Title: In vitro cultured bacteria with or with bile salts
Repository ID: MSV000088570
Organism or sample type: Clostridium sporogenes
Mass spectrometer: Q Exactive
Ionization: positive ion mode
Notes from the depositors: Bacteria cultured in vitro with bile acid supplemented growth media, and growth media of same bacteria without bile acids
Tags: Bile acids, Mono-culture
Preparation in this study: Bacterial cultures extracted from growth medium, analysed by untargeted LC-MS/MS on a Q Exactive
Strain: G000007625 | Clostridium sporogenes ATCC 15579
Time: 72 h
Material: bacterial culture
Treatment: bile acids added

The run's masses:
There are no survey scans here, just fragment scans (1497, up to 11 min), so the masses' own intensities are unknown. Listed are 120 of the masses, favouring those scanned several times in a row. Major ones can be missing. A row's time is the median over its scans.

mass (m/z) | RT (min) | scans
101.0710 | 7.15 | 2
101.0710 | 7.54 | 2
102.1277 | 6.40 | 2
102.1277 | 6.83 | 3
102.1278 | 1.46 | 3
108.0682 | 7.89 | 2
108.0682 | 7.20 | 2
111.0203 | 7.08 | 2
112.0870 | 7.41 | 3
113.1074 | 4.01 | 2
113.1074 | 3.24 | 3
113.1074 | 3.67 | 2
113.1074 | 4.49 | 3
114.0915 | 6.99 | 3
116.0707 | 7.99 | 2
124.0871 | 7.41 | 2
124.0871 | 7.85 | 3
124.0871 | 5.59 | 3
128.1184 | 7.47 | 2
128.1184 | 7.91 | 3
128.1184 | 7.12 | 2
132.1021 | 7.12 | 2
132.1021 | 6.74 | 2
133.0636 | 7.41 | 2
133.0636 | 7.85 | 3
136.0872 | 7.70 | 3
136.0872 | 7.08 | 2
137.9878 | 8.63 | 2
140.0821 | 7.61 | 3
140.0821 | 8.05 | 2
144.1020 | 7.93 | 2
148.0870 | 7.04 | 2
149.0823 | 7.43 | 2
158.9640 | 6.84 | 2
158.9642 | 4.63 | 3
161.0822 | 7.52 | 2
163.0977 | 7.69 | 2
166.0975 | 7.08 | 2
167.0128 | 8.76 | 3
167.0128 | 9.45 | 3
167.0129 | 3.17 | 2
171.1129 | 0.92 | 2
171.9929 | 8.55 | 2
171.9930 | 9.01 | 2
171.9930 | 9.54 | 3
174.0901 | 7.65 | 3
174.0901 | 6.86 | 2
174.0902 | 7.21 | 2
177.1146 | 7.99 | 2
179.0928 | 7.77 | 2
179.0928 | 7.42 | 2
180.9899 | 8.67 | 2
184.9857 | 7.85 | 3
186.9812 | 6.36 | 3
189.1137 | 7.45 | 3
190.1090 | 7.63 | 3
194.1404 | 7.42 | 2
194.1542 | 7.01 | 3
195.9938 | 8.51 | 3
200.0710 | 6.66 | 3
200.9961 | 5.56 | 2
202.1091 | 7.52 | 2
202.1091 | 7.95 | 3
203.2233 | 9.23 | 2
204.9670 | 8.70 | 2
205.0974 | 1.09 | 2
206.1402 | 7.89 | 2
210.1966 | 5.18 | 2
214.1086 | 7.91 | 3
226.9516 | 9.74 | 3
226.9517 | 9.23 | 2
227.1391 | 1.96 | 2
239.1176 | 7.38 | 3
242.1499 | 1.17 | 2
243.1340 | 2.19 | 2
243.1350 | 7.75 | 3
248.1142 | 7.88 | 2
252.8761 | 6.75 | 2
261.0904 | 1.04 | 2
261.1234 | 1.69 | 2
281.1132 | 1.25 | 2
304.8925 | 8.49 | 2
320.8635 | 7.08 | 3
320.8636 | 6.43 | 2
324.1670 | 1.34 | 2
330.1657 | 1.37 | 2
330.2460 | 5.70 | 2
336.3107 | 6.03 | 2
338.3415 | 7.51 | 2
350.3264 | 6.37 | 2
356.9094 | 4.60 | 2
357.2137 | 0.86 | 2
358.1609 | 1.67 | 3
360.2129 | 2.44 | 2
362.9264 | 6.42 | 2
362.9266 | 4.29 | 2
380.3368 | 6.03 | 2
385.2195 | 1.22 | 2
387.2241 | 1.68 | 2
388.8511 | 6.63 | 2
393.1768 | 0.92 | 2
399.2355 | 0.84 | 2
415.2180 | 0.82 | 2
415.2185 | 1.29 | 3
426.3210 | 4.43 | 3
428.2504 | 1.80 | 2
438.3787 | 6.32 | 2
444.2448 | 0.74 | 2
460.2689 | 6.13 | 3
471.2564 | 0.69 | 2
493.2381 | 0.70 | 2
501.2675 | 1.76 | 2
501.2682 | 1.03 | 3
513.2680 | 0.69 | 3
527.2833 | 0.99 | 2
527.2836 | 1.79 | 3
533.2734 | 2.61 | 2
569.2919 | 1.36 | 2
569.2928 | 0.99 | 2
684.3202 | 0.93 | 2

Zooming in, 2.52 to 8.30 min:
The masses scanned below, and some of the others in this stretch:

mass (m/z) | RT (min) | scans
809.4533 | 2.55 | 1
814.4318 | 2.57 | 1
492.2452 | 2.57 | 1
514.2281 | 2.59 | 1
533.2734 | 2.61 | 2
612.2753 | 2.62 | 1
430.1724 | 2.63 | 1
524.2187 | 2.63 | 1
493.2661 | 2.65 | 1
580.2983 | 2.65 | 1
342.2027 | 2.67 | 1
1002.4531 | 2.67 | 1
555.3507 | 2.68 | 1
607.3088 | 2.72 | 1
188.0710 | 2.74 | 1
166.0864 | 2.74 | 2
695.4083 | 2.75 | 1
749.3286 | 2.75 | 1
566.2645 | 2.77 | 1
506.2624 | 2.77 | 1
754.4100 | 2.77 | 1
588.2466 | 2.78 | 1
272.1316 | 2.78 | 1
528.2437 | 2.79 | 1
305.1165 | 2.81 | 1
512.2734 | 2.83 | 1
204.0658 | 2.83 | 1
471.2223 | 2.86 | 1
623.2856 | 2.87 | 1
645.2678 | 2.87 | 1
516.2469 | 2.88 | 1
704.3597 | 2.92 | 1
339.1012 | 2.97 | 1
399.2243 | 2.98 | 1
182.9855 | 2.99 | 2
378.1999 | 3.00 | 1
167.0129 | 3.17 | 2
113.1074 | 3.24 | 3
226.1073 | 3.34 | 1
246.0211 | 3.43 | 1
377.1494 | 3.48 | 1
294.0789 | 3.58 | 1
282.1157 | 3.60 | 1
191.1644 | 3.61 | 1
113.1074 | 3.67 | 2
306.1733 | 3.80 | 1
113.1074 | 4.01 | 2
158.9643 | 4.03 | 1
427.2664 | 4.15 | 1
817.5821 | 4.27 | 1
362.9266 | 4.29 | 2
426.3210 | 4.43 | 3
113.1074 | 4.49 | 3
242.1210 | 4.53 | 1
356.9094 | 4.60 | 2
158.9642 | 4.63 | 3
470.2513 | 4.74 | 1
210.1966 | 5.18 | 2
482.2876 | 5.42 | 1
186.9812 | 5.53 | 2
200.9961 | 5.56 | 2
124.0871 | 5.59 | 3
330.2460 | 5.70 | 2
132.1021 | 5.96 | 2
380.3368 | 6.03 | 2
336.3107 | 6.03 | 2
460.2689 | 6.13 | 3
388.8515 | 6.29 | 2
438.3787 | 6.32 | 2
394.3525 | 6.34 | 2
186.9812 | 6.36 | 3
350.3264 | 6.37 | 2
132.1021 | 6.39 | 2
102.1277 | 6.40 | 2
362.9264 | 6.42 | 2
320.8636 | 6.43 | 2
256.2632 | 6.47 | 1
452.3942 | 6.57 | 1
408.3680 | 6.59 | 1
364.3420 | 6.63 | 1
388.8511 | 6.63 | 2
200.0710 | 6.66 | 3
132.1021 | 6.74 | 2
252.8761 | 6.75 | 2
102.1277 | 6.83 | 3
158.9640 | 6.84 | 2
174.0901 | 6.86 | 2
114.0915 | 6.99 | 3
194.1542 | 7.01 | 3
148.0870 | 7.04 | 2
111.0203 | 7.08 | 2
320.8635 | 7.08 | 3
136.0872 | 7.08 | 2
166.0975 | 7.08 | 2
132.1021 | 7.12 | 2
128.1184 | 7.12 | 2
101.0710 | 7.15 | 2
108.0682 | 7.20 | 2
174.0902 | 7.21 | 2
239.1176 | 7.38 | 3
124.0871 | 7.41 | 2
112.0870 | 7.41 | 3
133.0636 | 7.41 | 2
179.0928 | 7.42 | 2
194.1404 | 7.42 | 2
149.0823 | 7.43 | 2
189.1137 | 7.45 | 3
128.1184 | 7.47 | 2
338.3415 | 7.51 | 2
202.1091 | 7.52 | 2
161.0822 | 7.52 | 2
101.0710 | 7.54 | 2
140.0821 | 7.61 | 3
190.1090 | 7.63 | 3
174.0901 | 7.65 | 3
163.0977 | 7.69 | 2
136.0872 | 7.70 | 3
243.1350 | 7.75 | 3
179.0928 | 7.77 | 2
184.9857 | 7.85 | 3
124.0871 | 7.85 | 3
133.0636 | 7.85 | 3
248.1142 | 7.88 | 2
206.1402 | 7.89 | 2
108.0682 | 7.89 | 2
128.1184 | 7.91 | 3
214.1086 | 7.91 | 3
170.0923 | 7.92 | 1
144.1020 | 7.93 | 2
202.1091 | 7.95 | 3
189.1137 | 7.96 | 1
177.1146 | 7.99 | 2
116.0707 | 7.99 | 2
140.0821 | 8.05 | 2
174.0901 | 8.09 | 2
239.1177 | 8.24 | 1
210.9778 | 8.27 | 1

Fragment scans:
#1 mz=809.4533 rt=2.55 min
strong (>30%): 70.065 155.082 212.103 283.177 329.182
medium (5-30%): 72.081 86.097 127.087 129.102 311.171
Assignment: By mass alone: 155.082 C7H11N2O2+, 129.102 C6H13N2O+, 127.087 C6H11N2O+, 86.097 C5H12N+, 72.081 C4H10N+, 70.065 C4H8N+. Often a marker: 70.065 (proline immonium); isomers are possible. No confident formula. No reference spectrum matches.

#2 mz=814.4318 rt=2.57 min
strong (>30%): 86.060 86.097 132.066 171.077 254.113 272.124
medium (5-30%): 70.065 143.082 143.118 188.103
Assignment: By mass alone: 171.077 C7H11N2O3+, 143.118 C7H15N2O+, 143.082 C6H11N2O2+, 132.066 C5H10NO3+, 86.097 C5H12N+, 86.060 C4H8NO+, 70.065 C4H8N+. Often a marker: 86.097 (leucine or isoleucine immonium), 70.065 (proline immonium); isomers are possible. No confident formula. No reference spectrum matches.

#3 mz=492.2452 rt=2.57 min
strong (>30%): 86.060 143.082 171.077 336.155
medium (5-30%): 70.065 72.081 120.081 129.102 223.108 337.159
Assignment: Ion C23H34N5O7+, likely [M+H]+ of C23H33N5O7; structure open. Estimated probability 0.97. Likely class: Carboxylic acids and derivatives.
Ranked candidates for C23H33N5O7 [M+H]+: 0.19 CC(C)C(NC(=O)CN)C(=O)N1CC(O)CC1C(=O)NCC(=O)NC(Cc1ccccc1)C(=O)O (in silico); 0.81 none of these
Annotated peaks: m/z 70.065 C4H8N+; m/z 72.081 C4H10N+; m/z 86.060 C4H8NO+; m/z 120.081 C8H10N+; m/z 129.102 C6H13N2O+; m/z 143.082 C6H11N2O2+; m/z 171.077 C7H11N2O3+; m/z 223.108 C11H15N2O3+; m/z 336.155 C16H22N3O5+

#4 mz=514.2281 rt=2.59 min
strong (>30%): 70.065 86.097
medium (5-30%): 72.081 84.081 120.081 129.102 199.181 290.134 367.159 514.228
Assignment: Appears at about the same time as scan 3, and together they fit one molecule, C23H33N5O7, as [M+H]+ there and [M+Na]+ here. The ion is then C23H33N5NaO7+.
Annotated peaks: m/z 70.065 C4H8N+; m/z 72.081 C4H10N+; m/z 84.081 C5H10N+; m/z 86.097 C5H12N+; m/z 120.081 C8H10N+; m/z 129.102 C6H13N2O+; m/z 199.181 C11H23N2O+; m/z 290.134 C11H20N3O6+; m/z 367.159 C14H24N4NaO6+; m/z 514.228 C23H33N5NaO7+ precursor

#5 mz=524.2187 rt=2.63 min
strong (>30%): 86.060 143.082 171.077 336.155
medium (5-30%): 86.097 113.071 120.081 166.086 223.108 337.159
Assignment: Ion C23H34N5O7S+, likely [M+H]+ of C23H33N5O7S; structure open. Estimated probability 0.91.
Ranked candidates for C23H33N5O7S [M+H]+: 0.22 CSCCC(NC(=O)CN)C(=O)N1CC(O)CC1C(=O)NCC(=O)NC(Cc1ccccc1)C(=O)O (in silico); 0.78 none of these
Annotated peaks: m/z 86.060 C4H8NO+; m/z 86.097 C5H12N+; m/z 113.071 C5H9N2O+; m/z 120.081 C8H10N+; m/z 143.082 C6H11N2O2+; m/z 166.086 C9H12NO2+; m/z 171.077 C7H11N2O3+; m/z 223.108 C11H15N2O3+; m/z 336.155 C16H22N3O5+

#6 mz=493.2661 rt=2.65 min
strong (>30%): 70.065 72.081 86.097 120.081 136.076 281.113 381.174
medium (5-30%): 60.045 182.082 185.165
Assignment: Ion C24H37N4O7+, likely [M+H]+ of C24H36N4O7; structure open. Estimated probability 0.94. Likely class: Polypeptides.
Ranked candidates for C24H36N4O7 [M+H]+: 0.15 CC(C)CC(NC(=O)C(N)C(C)C)C(=O)NC(CC(=O)O)C(=O)NC(Cc1ccccc1)C(=O)O (in silico); 0.85 none of these
Annotated peaks: m/z 60.045 C2H6NO+; m/z 70.065 C4H8N+; m/z 72.081 C4H10N+; m/z 86.097 C5H12N+; m/z 120.081 C8H10N+; m/z 136.076 C8H10NO+; m/z 182.082 C9H12NO3+; m/z 185.165 C10H21N2O+; m/z 281.113 C13H17N2O5+

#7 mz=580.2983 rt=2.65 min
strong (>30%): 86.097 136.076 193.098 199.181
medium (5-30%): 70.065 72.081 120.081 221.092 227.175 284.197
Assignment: By mass alone: 136.076 C8H10NO+, 120.081 C8H10N+, 86.097 C5H12N+, 72.081 C4H10N+, 70.065 C4H8N+. Often a marker: 136.076 (tyrosine immonium), 86.097 (leucine or isoleucine immonium), 70.065 (proline immonium); isomers are possible. No confident formula. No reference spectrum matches.

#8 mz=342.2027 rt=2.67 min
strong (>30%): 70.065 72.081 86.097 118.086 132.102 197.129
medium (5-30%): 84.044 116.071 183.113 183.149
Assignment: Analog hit: Pyroglutamylvaline | CC(C)C(NC(=O)C1CCC(=O)N1)C(=O)O | [M+H]+ | delta +113.0841 | +C6H11NO. Likely C16H27N3O5, observed as [M+H]+. The link is tentative.
Annotated peaks: m/z 70.065 C4H8N+; m/z 72.081 C4H10N+; m/z 84.044 C4H6NO+; m/z 86.097 C5H12N+; m/z 116.071 C5H10NO2+; m/z 118.086 C5H12NO2+; m/z 183.113 C9H15N2O2+; m/z 183.149 C10H19N2O+; m/z 197.129 C10H17N2O2+

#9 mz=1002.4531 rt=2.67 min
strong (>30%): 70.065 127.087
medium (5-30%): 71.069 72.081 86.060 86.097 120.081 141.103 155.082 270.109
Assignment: By mass alone: 155.082 C7H11N2O2+, 141.103 C7H13N2O+, 127.087 C6H11N2O+, 120.081 C8H10N+, 86.097 C5H12N+, 86.060 C4H8NO+, 72.081 C4H10N+, 70.065 C4H8N+. Often a marker: 70.065 (proline immonium); isomers are possible. No confident formula. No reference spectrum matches.

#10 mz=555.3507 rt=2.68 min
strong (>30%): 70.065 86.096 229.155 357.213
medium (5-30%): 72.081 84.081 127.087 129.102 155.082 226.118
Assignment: Ion C26H47N6O7+, likely [M+H]+ of C26H46N6O7; structure open. Estimated probability 0.96.
Annotated peaks: m/z 70.065 C4H8N+; m/z 72.081 C4H10N+; m/z 84.081 C5H10N+; m/z 86.096 C5H12N+; m/z 127.087 C6H11N2O+; m/z 129.102 C6H13N2O+; m/z 155.082 C7H11N2O2+; m/z 226.118 C10H16N3O3+; m/z 229.155 C11H21N2O3+; m/z 357.213 C16H29N4O5+

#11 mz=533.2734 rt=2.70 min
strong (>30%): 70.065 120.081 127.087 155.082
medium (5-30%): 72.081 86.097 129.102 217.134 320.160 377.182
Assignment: Ion C25H37N6O7+, likely [M+H]+ of C25H36N6O7; structure open. Estimated probability 0.82.
Annotated peaks: m/z 70.065 C4H8N+; m/z 72.081 C4H10N+; m/z 86.097 C5H12N+; m/z 120.081 C8H10N+; m/z 127.087 C6H11N2O+; m/z 129.102 C6H13N2O+; m/z 155.082 C7H11N2O2+; m/z 217.134 C13H17N2O+; m/z 320.160 C16H22N3O4+; m/z 377.182 C18H25N4O5+

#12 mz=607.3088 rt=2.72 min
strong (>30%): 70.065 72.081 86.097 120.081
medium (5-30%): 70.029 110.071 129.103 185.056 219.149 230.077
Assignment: Ion C28H43N6O9+, likely [M+H]+ of C28H42N6O9; structure open. Estimated probability 0.91.
Ranked candidates for C28H42N6O9 [M+H]+: 0.07 CCC(C)C(NC(=O)C(CC(=O)O)NC(=O)C(CC(N)=O)NC(=O)C(NC(=O)C(N)Cc1ccccc1)C(C)C)C(=O)O (in silico); 0.04 CC(C)CC(NC(=O)C(CC(=O)O)NC(=O)C(CC(N)=O)NC(=O)C(NC(=O)C(N)Cc1ccccc1)C(C)C)C(=O)O (in silico); 0.89 none of these
Annotated peaks: m/z 70.029 C3H4NO+; m/z 70.065 C4H8N+; m/z 72.081 C4H10N+; m/z 86.097 C5H12N+; m/z 110.071 C5H8N3+; m/z 120.081 C8H10N+; m/z 129.103 C6H13N2O+; m/z 185.056 C7H9N2O4+; m/z 219.149 C13H19N2O+; m/z 230.077 C8H12N3O5+

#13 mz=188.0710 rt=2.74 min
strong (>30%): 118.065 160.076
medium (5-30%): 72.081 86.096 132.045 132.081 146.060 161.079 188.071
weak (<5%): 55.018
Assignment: Ion formula C11H10NO2+; adduct and structure open. Estimated probability 1.00.
Annotated peaks: m/z 118.065 C8H8N+ (loss of C3H2O2); m/z 132.045 C8H6NO+ (loss of C3H4O); m/z 132.081 C9H10N+ (loss of C2O2); m/z 146.060 C9H8NO+ (loss of C2H2O); m/z 160.076 C10H10NO+ (loss of CO); m/z 188.071 C11H10NO2+ precursor

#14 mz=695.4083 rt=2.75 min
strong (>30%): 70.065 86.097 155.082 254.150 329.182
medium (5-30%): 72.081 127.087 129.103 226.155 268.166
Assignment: By mass alone: 155.082 C7H11N2O2+, 129.103 C6H13N2O+, 127.087 C6H11N2O+, 86.097 C5H12N+, 72.081 C4H10N+, 70.065 C4H8N+. Often a marker: 86.097 (leucine or isoleucine immonium), 70.065 (proline immonium); isomers are possible. No confident formula. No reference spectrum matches.

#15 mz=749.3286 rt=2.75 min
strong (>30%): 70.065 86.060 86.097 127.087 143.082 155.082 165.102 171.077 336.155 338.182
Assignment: By mass alone: 171.077 C7H11N2O3+, 165.102 C9H13N2O+, 155.082 C7H11N2O2+, 143.082 C6H11N2O2+, 127.087 C6H11N2O+, 86.097 C5H12N+, 86.060 C4H8NO+, 70.065 C4H8N+. Often a marker: 86.097 (leucine or isoleucine immonium), 70.065 (proline immonium); isomers are possible. Formula candidates: C28H53N4O19+, score 0.09. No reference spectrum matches.

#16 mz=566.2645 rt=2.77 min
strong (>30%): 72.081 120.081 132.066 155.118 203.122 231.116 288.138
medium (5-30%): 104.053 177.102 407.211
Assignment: Ion formula probably C26H40N5O7S+. Estimated probability 0.56.
Annotated peaks: m/z 72.081 C4H10N+; m/z 104.053 C4H10NS+; m/z 120.081 C8H10N+; m/z 132.066 C5H10NO3+; m/z 155.118 C8H15N2O+; m/z 177.102 C10H13N2O+; m/z 203.122 C9H19N2OS+

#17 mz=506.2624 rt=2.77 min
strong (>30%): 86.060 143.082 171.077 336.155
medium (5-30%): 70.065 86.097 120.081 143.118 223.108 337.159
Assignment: Ion C24H36N5O7+, likely [M+H]+ of C24H35N5O7; structure open. Estimated probability 0.97. Likely class: Carboxylic acids and derivatives.
Ranked candidates for C24H35N5O7 [M+H]+: 0.07 CC(C)CC(NC(=O)CN)C(=O)N1CC(O)CC1C(=O)NCC(=O)NC(Cc1ccccc1)C(=O)O (in silico); 0.03 CCC(C)C(NC(=O)CN)C(=O)N1CC(O)CC1C(=O)NCC(=O)NC(Cc1ccccc1)C(=O)O (in silico); 0.90 none of these
Annotated peaks: m/z 70.065 C4H8N+; m/z 86.060 C4H8NO+; m/z 86.097 C5H12N+; m/z 120.081 C8H10N+; m/z 143.082 C6H11N2O2+; m/z 143.118 C7H15N2O+; m/z 171.077 C7H11N2O3+; m/z 223.108 C11H15N2O3+; m/z 336.155 C16H22N3O5+

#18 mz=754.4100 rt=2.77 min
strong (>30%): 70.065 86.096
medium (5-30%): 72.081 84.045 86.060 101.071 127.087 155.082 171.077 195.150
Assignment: By mass alone: 155.082 C7H11N2O2+, 127.087 C6H11N2O+, 101.071 C4H9N2O+, 86.096 C5H12N+, 86.060 C4H8NO+, 84.045 C4H6NO+, 72.081 C4H10N+, 70.065 C4H8N+. Often a marker: 86.096 (leucine or isoleucine immonium), 70.065 (proline immonium); isomers are possible. No confident formula. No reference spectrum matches.

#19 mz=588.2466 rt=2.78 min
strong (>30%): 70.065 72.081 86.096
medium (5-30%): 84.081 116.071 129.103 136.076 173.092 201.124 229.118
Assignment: By mass alone: 173.092 C7H13N2O3+, 136.076 C8H10NO+, 129.103 C6H13N2O+, 116.071 C5H10NO2+, 86.096 C5H12N+, 84.081 C5H10N+, 72.081 C4H10N+, 70.065 C4H8N+. Often a marker: 86.096 (leucine or isoleucine immonium), 84.081 (lysine or pipecolate immonium), 70.065 (proline immonium); isomers are possible. No confident formula. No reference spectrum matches.

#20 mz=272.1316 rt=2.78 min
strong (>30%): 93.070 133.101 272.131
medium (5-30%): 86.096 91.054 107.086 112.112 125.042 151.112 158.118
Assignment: Ion formula probably C13H22NO3S+. Estimated probability 0.78.
Annotated peaks: m/z 86.096 C5H12N+; m/z 91.054 C7H7+; m/z 93.070 C7H9+; m/z 107.086 C8H11+; m/z 112.112 C7H14N+; m/z 125.042 C7H9S+; m/z 133.101 C10H13+; m/z 151.112 C10H15O+; m/z 158.118 C8H16NO2+; m/z 272.131 C13H22NO3S+ precursor

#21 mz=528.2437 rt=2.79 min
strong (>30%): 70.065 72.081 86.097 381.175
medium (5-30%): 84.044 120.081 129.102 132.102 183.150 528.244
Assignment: Elutes with scan 17, and the two masses fit one molecule, C24H35N5O7, as [M+H]+ there and [M+Na]+ here. That would make the ion C24H35N5NaO7+.
Annotated peaks: m/z 70.065 C4H8N+; m/z 72.081 C4H10N+; m/z 84.044 C4H6NO+; m/z 86.097 C5H12N+; m/z 120.081 C8H10N+; m/z 129.102 C6H13N2O+; m/z 132.102 C6H14NO2+; m/z 183.150 C10H19N2O+; m/z 381.175 C15H26N4NaO6+; m/z 528.244 C24H35N5NaO7+ precursor

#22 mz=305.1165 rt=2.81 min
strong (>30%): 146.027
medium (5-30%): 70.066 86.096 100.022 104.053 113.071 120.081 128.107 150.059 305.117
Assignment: Ion C12H21N2O5S+, likely [M+H]+ of C12H20N2O5S; structure open. Estimated probability 0.92. Likely class: Carboxylic acids and derivatives.
Annotated peaks: m/z 70.066 C4H8N+; m/z 86.096 C5H12N+; m/z 100.022 C4H6NS+; m/z 104.053 C4H10NS+; m/z 113.071 C5H9N2O+; m/z 120.081 C8H10N+; m/z 128.107 C7H14NO+; m/z 146.027 C5H8NO2S+; m/z 150.059 C5H12NO2S+; m/z 305.117 C12H21N2O5S+ precursor

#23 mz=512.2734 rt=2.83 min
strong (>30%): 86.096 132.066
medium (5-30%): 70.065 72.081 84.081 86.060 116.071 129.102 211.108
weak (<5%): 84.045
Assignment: Ion C23H38N5O8+, likely [M+H]+ of C23H37N5O8; structure open. Estimated probability 0.92.
Annotated peaks: m/z 70.065 C4H8N+; m/z 72.081 C4H10N+; m/z 84.045 C4H6NO+; m/z 84.081 C5H10N+; m/z 86.060 C4H8NO+; m/z 86.096 C5H12N+; m/z 116.071 C5H10NO2+; m/z 129.102 C6H13N2O+; m/z 132.066 C5H10NO3+; m/z 211.108 C10H15N2O3+

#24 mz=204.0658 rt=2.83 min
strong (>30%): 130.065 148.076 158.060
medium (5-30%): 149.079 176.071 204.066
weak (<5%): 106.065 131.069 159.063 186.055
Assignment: Ion C11H10NO3+, likely [M+H]+ of C11H9NO3; structure open. Estimated probability 0.80.
Ranked candidates for C11H9NO3 [M+H]+: 0.18 Indole-3-pyrubate, O=C(O)C(=O)Cc1c[nH]c2ccccc12; 0.82 none of these
Annotated peaks: m/z 130.065 C9H8N+ (loss of C2H2O3); m/z 148.076 C9H10NO+ (loss of C2O2); m/z 158.060 C10H8NO+ (loss of CH2O2); m/z 176.071 C10H10NO2+ (loss of CO); m/z 204.066 C11H10NO3+ precursor

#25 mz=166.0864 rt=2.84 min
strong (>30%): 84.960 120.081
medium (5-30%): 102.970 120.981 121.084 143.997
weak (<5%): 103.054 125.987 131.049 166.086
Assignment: Ion formula C9H12NO2+; adduct and structure open. A better scan would help confirm this. Much of the strong signal is not assigned to this ion.

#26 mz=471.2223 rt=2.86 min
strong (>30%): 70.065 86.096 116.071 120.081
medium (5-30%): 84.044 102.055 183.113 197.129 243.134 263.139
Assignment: Ion C24H31N4O6+, likely [M+H]+ of C24H30N4O6; structure open. Estimated probability 0.87. Likely class: Polypeptides.
Ranked candidates: 0.07 O=C1CCC(C(=O)N2CCCC2C(=O)NC(Cc2ccccc2)C(=O)N2CCCC2C(=O)O)N1 as [M+H]+ (in silico); 0.05 O=C1CCC(C(=O)N2CCCC2C(=O)N2CCCC2C(=O)NC(Cc2ccccc2)C(=O)O)N1 as [M+H]+ (in silico); 0.03 NC(CCC(=O)O)C(=O)N1CCCC1C(=O)NC(Cc1ccccc1)C(=O)N1CCCC1C(=O)O as [M+H-H2O]+ (in silico); 0.85 none of these
Annotated peaks: m/z 70.065 C4H8N+; m/z 84.044 C4H6NO+; m/z 86.096 C5H12N+; m/z 102.055 C4H8NO2+; m/z 116.071 C5H10NO2+; m/z 120.081 C8H10N+; m/z 183.113 C9H15N2O2+; m/z 197.129 C10H17N2O2+; m/z 243.134 C11H19N2O4+; m/z 263.139 C14H19N2O3+

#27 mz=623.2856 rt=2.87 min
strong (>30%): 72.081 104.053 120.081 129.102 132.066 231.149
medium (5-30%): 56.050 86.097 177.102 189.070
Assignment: Ion formula probably C28H43N6O8S+. Estimated probability 0.59.
Ranked candidates for C28H42N6O8S [M+H]+: 0.38 CSCCC(NC(=O)C(NC(=O)CN)C(C)C)C(=O)NCC(=O)NC(Cc1ccccc1)C(=O)N1CC(O)CC1C(=O)O; 0.62 none of these
Annotated peaks: m/z 56.050 C3H6N+; m/z 72.081 C4H10N+; m/z 86.097 C5H12N+; m/z 104.053 C4H10NS+; m/z 120.081 C8H10N+; m/z 129.102 C6H13N2O+; m/z 132.066 C5H10NO3+; m/z 177.102 C10H13N2O+; m/z 231.149 C14H19N2O+

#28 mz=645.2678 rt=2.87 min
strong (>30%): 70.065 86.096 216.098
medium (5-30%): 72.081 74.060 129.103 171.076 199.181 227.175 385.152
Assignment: By mass alone: 171.076 C7H11N2O3+, 129.103 C6H13N2O+, 86.096 C5H12N+, 74.060 C3H8NO+, 72.081 C4H10N+, 70.065 C4H8N+. Often a marker: 86.096 (leucine or isoleucine immonium), 70.065 (proline immonium); isomers are possible. Formula candidates: C29H45N2O12S+, score 0.13. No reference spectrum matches.

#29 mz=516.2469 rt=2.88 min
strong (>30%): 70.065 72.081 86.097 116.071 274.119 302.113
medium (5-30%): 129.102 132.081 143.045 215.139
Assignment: Ion C25H34N5O7+, likely [M+H]+ of C25H33N5O7; structure open. Estimated probability 0.96. Likely class: Polypeptides.
Ranked candidates for C25H33N5O7 [M+H]+: 0.22 CC(C)C(NC(=O)C(Cc1c[nH]c2ccccc12)NC(=O)C(N)CC(=O)O)C(=O)N1CCCC1C(=O)O (in silico); 0.78 none of these
Annotated peaks: m/z 70.065 C4H8N+; m/z 72.081 C4H10N+; m/z 86.097 C5H12N+; m/z 116.071 C5H10NO2+; m/z 129.102 C6H13N2O+; m/z 132.081 C9H10N+; m/z 143.045 C5H7N2O3+; m/z 215.139 C10H19N2O3+; m/z 274.119 C14H16N3O3+; m/z 302.113 C15H16N3O4+

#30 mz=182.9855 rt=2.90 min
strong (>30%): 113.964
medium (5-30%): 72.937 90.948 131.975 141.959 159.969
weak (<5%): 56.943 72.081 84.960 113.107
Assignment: Likely inorganic or metal-containing ion. Estimated probability 0.80.

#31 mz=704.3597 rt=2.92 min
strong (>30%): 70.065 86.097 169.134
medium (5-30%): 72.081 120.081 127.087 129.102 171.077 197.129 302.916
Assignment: By mass alone: 171.077 C7H11N2O3+, 129.102 C6H13N2O+, 127.087 C6H11N2O+, 120.081 C8H10N+, 86.097 C5H12N+, 72.081 C4H10N+, 70.065 C4H8N+. Often a marker: 120.081 (phenylalanine immonium), 86.097 (leucine or isoleucine immonium), 70.065 (proline immonium); isomers are possible. Formula candidates: C32H54N3O14+, score 0.18. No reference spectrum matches.

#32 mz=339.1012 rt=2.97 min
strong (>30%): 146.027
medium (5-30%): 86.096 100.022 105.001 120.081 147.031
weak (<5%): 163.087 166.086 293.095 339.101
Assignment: Ion C15H19N2O5S+, likely [M+H]+ of C15H18N2O5S; structure open. Estimated probability 0.97. Likely class: Carboxylic acids and derivatives.
Ranked candidates for C15H18N2O5S [M+H]+: 0.19 CC1(C(=O)NC(Cc2ccccc2)C(=O)O)NC(C(=O)O)CS1 (in silico); 0.03 O=C(O)C(Cc1ccccc1)NC(=O)C1CSCC(C(=O)O)N1 (in silico); 0.78 none of these
Annotated peaks: m/z 86.096 C5H12N+; m/z 100.022 C4H6NS+; m/z 105.001 C3H5O2S+; m/z 120.081 C8H10N+; m/z 146.027 C5H8NO2S+; m/z 339.101 C15H19N2O5S+ precursor

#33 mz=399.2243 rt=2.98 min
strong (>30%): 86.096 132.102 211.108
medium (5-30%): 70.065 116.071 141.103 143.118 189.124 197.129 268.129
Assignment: Ion C18H31N4O6+, likely [M+H]+ of C18H30N4O6; structure open. Estimated probability 0.95.
Annotated peaks: m/z 70.065 C4H8N+; m/z 86.096 C5H12N+; m/z 116.071 C5H10NO2+; m/z 132.102 C6H14NO2+; m/z 141.103 C7H13N2O+; m/z 143.118 C7H15N2O+; m/z 189.124 C8H17N2O3+; m/z 197.129 C10H17N2O2+; m/z 211.108 C10H15N2O3+; m/z 268.129 C12H18N3O4+

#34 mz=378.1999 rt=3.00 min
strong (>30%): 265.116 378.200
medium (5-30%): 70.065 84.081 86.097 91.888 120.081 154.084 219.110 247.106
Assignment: Ion C17H29N3NaO5+, likely [M+Na]+ of C17H29N3O5; structure open. Estimated probability 0.94.
Annotated peaks: m/z 70.065 C4H8N+; m/z 84.081 C5H10N+; m/z 86.097 C5H12N+; m/z 120.081 C8H10N+; m/z 154.084 C6H13NNaO2+; m/z 219.110 C10H16N2NaO2+; m/z 247.106 C11H16N2NaO3+; m/z 265.116 C11H18N2NaO4+; m/z 378.200 C17H29N3NaO5+ precursor

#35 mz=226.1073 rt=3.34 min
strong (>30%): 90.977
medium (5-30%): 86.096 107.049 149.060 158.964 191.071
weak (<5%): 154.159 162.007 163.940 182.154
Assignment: Mass differences fit H2O + NH3 to 191.071. By mass alone: 107.049 C7H7O+, 86.096 C5H12N+. Often a marker: 86.096 (leucine or isoleucine immonium); isomers are possible. No confident formula. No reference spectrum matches.

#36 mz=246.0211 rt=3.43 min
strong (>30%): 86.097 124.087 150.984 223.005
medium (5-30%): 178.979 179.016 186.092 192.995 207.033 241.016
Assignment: No confident formula. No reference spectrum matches.

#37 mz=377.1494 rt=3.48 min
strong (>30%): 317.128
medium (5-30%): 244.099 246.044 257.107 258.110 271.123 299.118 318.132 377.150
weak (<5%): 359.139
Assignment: Ion C22H21N2O4+, likely [M+H]+ of C22H20N2O4; structure open. Estimated probability 0.95. Likely class: Indoles and derivatives.
Ranked candidates for C22H20N2O4 [M+H]+: 0.11 O=C(O)CCc1c(-c2[nH]c3ccccc3c2CCC(=O)O)[nH]c2ccccc12 (in silico); 0.89 none of these
Annotated peaks: m/z 257.107 C18H13N2+; m/z 271.123 C19H15N2+; m/z 299.118 C20H15N2O+ (loss of C2H6O3); m/z 317.128 C20H17N2O2+ (loss of C2H4O2); m/z 359.139 C22H19N2O3+ (loss of H2O); m/z 377.150 C22H21N2O4+ precursor

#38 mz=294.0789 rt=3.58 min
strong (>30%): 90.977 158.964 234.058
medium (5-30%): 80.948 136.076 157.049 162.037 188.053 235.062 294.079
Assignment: Mass differences fit C2H4O2 to 234.058, C5H8O4 to 162.037. By mass alone: 136.076 C8H10NO+. No confident formula. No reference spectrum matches.

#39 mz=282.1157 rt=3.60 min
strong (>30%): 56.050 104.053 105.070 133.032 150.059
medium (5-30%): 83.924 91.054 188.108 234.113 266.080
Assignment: Ion C14H20NO3S+, likely [M+H]+ of C14H19NO3S; structure open. Estimated probability 0.99. Likely class: Carboxylic acids and derivatives.
Annotated peaks: m/z 56.050 C3H6N+; m/z 91.054 C7H7+; m/z 104.053 C4H10NS+; m/z 105.070 C8H9+; m/z 133.032 C5H9O2S+; m/z 150.059 C5H12NO2S+; m/z 188.108 C12H14NO+ (loss of C2H6O2S); m/z 234.113 C13H16NO3+ (loss of CH4S)

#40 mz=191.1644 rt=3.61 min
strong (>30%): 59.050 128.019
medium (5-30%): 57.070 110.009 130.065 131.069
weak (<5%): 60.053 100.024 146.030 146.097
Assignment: Ion C10H23O3+, likely [M+H]+ of C10H22O3; structure open. Estimated probability 0.89. Likely class: Organooxygen compounds.
Ranked candidates for C10H22O3 [M+H]+: 0.27 1-(1-butoxypropan-2-yloxy)propan-2-ol, CCCCOCC(C)OCC(C)O; 0.05 2-(2-butoxypropoxy)propan-1-ol, CCCCOC(C)COC(C)CO; 0.03 3-(3-butoxypropoxy)propan-1-ol, CCCCOCCCOCCCO (in silico); 0.03 1-(2-butoxypropoxy)propan-2-ol, CCCCOC(C)COCC(C)O; 0.62 none of these
Annotated peaks: m/z 57.070 C4H9+; m/z 59.050 C3H7O+

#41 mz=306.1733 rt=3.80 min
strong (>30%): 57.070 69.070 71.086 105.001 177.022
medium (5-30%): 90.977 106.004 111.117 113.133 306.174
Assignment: Ion formula C14H28NO4S+; adduct and structure open. Estimated probability 1.00. Likely class: Carboxylic acids and derivatives.
Annotated peaks: m/z 57.070 C4H9+; m/z 69.070 C5H9+; m/z 71.086 C5H11+; m/z 105.001 C3H5O2S+; m/z 111.117 C8H15+; m/z 113.133 C8H17+; m/z 177.022 C6H9O4S+; m/z 306.174 C14H28NO4S+ precursor

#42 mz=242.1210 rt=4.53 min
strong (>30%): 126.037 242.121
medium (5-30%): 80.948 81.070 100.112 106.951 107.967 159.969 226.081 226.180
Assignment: Tentatively CCCCCC(=O)OCCc1scnc1C (C12H19NO2S, [M+H]+). Estimated probability 0.68. Likely class: Azoles.
Ranked candidates for C12H19NO2S [M+H]+: 0.68 CCCCCC(=O)OCCc1scnc1C; 0.32 none of these
Annotated peaks: m/z 81.070 C6H9+; m/z 100.112 C6H14N+; m/z 126.037 C6H8NS+; m/z 242.121 C12H20NO2S+ precursor

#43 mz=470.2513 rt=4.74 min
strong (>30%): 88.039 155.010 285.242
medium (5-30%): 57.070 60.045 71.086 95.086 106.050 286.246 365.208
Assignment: Tentatively the lipid LPS 14:0 (C20H40NO9P, [M+H]+). Estimated probability 0.57.
Annotated peaks: m/z 57.070 C4H9+; m/z 60.045 C2H6NO+; m/z 71.086 C5H11+; m/z 88.039 C3H6NO2+; m/z 95.086 C7H11+; m/z 106.050 C3H8NO3+; m/z 155.010 C3H8O5P+; m/z 285.242 C17H33O3+; m/z 365.208 C17H34O6P+

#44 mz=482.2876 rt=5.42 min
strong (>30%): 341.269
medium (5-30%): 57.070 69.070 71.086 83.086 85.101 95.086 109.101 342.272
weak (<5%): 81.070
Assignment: Ion formula C22H45NO8P+; adduct and structure open. Estimated probability 1.00. Likely class: Glycerophospholipids.
Annotated peaks: m/z 57.070 C4H9+; m/z 69.070 C5H9+; m/z 71.086 C5H11+; m/z 81.070 C6H9+; m/z 83.086 C6H11+; m/z 85.101 C6H13+; m/z 95.086 C7H11+; m/z 109.101 C8H13+; m/z 341.269 C20H37O4+

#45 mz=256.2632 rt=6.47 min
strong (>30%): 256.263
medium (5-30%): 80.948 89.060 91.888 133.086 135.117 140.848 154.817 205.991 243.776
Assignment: Ion formula C16H34NO+; adduct and structure open. Another ion of the same compound would help confirm this.

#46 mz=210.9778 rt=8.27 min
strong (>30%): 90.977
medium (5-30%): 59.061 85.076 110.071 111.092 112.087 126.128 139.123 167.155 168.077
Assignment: No confident formula. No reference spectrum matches.

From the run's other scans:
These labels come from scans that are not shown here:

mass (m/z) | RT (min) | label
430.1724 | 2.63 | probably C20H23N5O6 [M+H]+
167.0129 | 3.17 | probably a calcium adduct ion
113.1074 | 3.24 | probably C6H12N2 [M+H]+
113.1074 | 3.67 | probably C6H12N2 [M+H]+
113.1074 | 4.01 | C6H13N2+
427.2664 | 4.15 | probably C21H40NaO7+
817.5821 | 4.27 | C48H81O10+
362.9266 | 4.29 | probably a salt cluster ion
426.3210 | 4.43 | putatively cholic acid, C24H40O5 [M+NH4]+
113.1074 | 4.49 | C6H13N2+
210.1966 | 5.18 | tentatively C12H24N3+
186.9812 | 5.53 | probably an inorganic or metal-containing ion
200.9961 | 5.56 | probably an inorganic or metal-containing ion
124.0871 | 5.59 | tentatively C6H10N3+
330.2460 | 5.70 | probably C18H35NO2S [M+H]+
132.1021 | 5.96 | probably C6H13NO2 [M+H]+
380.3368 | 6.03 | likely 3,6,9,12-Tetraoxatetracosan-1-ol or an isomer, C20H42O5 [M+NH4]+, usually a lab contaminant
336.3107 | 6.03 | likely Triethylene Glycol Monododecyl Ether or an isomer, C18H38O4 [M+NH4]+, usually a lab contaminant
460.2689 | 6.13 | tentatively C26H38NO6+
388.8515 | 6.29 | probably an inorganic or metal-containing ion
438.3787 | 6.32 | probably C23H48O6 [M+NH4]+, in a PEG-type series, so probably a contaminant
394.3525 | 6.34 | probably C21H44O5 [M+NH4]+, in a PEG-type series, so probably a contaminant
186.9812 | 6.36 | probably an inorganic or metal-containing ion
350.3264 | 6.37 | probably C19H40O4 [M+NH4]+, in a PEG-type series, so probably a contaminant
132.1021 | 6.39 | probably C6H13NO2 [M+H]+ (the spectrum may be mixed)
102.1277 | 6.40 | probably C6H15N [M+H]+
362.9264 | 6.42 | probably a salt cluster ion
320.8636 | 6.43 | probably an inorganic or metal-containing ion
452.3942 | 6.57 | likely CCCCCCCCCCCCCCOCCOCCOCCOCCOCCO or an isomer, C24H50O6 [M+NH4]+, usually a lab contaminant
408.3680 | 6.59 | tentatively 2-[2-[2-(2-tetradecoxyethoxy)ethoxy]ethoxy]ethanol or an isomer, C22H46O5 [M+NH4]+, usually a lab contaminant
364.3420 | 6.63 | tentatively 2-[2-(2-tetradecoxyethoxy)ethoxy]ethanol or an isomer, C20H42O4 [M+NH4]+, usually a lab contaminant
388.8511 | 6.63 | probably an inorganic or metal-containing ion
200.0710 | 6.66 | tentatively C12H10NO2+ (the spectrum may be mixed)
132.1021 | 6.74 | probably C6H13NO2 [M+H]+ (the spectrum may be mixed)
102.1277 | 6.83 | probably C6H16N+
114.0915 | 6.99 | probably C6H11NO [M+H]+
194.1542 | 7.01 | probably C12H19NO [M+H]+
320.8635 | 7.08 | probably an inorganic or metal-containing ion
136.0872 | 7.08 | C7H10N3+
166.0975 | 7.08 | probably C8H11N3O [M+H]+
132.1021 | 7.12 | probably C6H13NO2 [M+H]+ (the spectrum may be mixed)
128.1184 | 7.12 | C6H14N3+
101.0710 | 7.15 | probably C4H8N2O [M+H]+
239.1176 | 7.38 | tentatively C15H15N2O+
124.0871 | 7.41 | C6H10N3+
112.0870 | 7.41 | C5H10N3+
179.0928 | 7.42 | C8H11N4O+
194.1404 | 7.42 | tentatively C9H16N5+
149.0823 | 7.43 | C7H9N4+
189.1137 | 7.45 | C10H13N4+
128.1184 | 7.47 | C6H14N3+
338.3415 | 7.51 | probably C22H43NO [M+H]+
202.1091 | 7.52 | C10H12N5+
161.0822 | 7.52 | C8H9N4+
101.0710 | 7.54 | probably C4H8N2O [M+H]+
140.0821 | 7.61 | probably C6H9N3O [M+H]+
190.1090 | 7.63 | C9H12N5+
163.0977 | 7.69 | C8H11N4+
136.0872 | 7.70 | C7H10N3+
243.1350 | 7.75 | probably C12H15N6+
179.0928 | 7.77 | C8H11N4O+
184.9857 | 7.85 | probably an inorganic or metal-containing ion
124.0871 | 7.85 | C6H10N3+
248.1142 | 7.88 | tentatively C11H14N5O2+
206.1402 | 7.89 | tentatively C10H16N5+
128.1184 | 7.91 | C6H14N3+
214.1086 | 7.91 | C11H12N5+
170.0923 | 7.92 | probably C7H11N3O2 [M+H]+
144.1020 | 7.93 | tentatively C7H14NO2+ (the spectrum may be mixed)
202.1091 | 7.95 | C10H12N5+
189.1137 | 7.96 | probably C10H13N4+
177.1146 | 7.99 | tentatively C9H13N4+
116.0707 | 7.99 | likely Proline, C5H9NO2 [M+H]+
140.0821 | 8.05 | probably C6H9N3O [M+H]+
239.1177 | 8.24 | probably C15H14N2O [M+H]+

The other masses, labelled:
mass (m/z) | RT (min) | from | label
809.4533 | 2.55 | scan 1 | unknown
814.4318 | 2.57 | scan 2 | unknown
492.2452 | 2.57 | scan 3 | probably C23H33N5O7 [M+H]+
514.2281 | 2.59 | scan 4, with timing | probably [M+Na]+ of the molecule that gives 492.2452 (C23H33N5O7)
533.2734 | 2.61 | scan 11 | probably C25H36N6O7 [M+H]+
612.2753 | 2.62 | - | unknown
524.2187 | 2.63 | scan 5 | probably C23H33N5O7S [M+H]+
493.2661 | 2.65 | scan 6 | probably C24H36N4O7 [M+H]+
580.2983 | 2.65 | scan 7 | unknown
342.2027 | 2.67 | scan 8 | probably C16H27N3O5 [M+H]+
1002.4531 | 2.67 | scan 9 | unknown
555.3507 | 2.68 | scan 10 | probably C26H46N6O7 [M+H]+
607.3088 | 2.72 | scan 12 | probably C28H42N6O9 [M+H]+
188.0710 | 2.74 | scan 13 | C11H10NO2+
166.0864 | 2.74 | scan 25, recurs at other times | probably C9H12NO2+ (the spectrum may be mixed) (perhaps background, or a peak's tail)
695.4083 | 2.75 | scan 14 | unknown
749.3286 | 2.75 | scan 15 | unknown
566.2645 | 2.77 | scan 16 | tentatively C26H40N5O7S+
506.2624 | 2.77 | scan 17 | probably C24H35N5O7 [M+H]+
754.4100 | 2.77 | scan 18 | unknown
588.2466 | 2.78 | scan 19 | unknown
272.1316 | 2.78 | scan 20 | tentatively C13H22NO3S+
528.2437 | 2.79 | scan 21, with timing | probably [M+Na]+ of the molecule that gives 506.2624 (C24H35N5O7)
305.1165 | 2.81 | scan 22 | probably C12H20N2O5S [M+H]+
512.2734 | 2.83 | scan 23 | probably C23H37N5O8 [M+H]+
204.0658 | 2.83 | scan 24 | probably C11H9NO3 [M+H]+
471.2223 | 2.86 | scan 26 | probably C24H30N4O6 [M+H]+
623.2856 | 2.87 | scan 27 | tentatively C28H43N6O8S+
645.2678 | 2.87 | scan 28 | unknown
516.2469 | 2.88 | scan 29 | probably C25H33N5O7 [M+H]+
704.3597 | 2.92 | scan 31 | unknown
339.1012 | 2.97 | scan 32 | probably C15H18N2O5S [M+H]+
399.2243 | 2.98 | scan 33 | probably C18H30N4O6 [M+H]+
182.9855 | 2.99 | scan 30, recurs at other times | probably an inorganic or metal-containing ion (perhaps background, or a peak's tail)
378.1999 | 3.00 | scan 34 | probably C17H29N3O5 [M+Na]+
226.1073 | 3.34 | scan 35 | unknown
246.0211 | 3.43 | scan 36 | unknown
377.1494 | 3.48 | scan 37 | probably C22H20N2O4 [M+H]+
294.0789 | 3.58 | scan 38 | unknown
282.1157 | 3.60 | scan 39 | probably C14H19NO3S [M+H]+
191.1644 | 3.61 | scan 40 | probably C10H22O3 [M+H]+
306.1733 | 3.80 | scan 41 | C14H28NO4S+
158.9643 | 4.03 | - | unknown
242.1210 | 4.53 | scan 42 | tentatively CCCCCC(=O)OCCc1scnc1C, C12H19NO2S [M+H]+
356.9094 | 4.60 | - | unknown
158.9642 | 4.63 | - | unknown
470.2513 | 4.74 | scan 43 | tentatively LPS 14:0, C20H40NO9P [M+H]+
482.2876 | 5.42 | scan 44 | C22H45NO8P+
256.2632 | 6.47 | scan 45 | probably C16H34NO+
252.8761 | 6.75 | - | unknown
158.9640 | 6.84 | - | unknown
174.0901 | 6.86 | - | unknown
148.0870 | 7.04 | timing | probably [M+H-H2O]+ of the molecule that gives 166.0975 (C8H11N3O)
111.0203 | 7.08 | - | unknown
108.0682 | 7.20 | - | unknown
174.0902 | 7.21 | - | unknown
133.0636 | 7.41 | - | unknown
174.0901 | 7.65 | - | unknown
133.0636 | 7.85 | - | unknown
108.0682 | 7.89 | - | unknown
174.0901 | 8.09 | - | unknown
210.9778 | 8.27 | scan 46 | unknown

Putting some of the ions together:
- At 2.57 min, 2 masses probably come from one molecule, C23H33N5O7: 492.2452 [M+H]+ and 514.2281 [M+Na]+.
- At 2.77 min, 2 masses probably come from one molecule, C24H35N5O7: 506.2624 [M+H]+ and 528.2437 [M+Na]+.
- At 7.08 min, 2 masses probably come from one molecule, C8H11N3O: 166.0975 [M+H]+ and 148.0870 [M+H-H2O]+.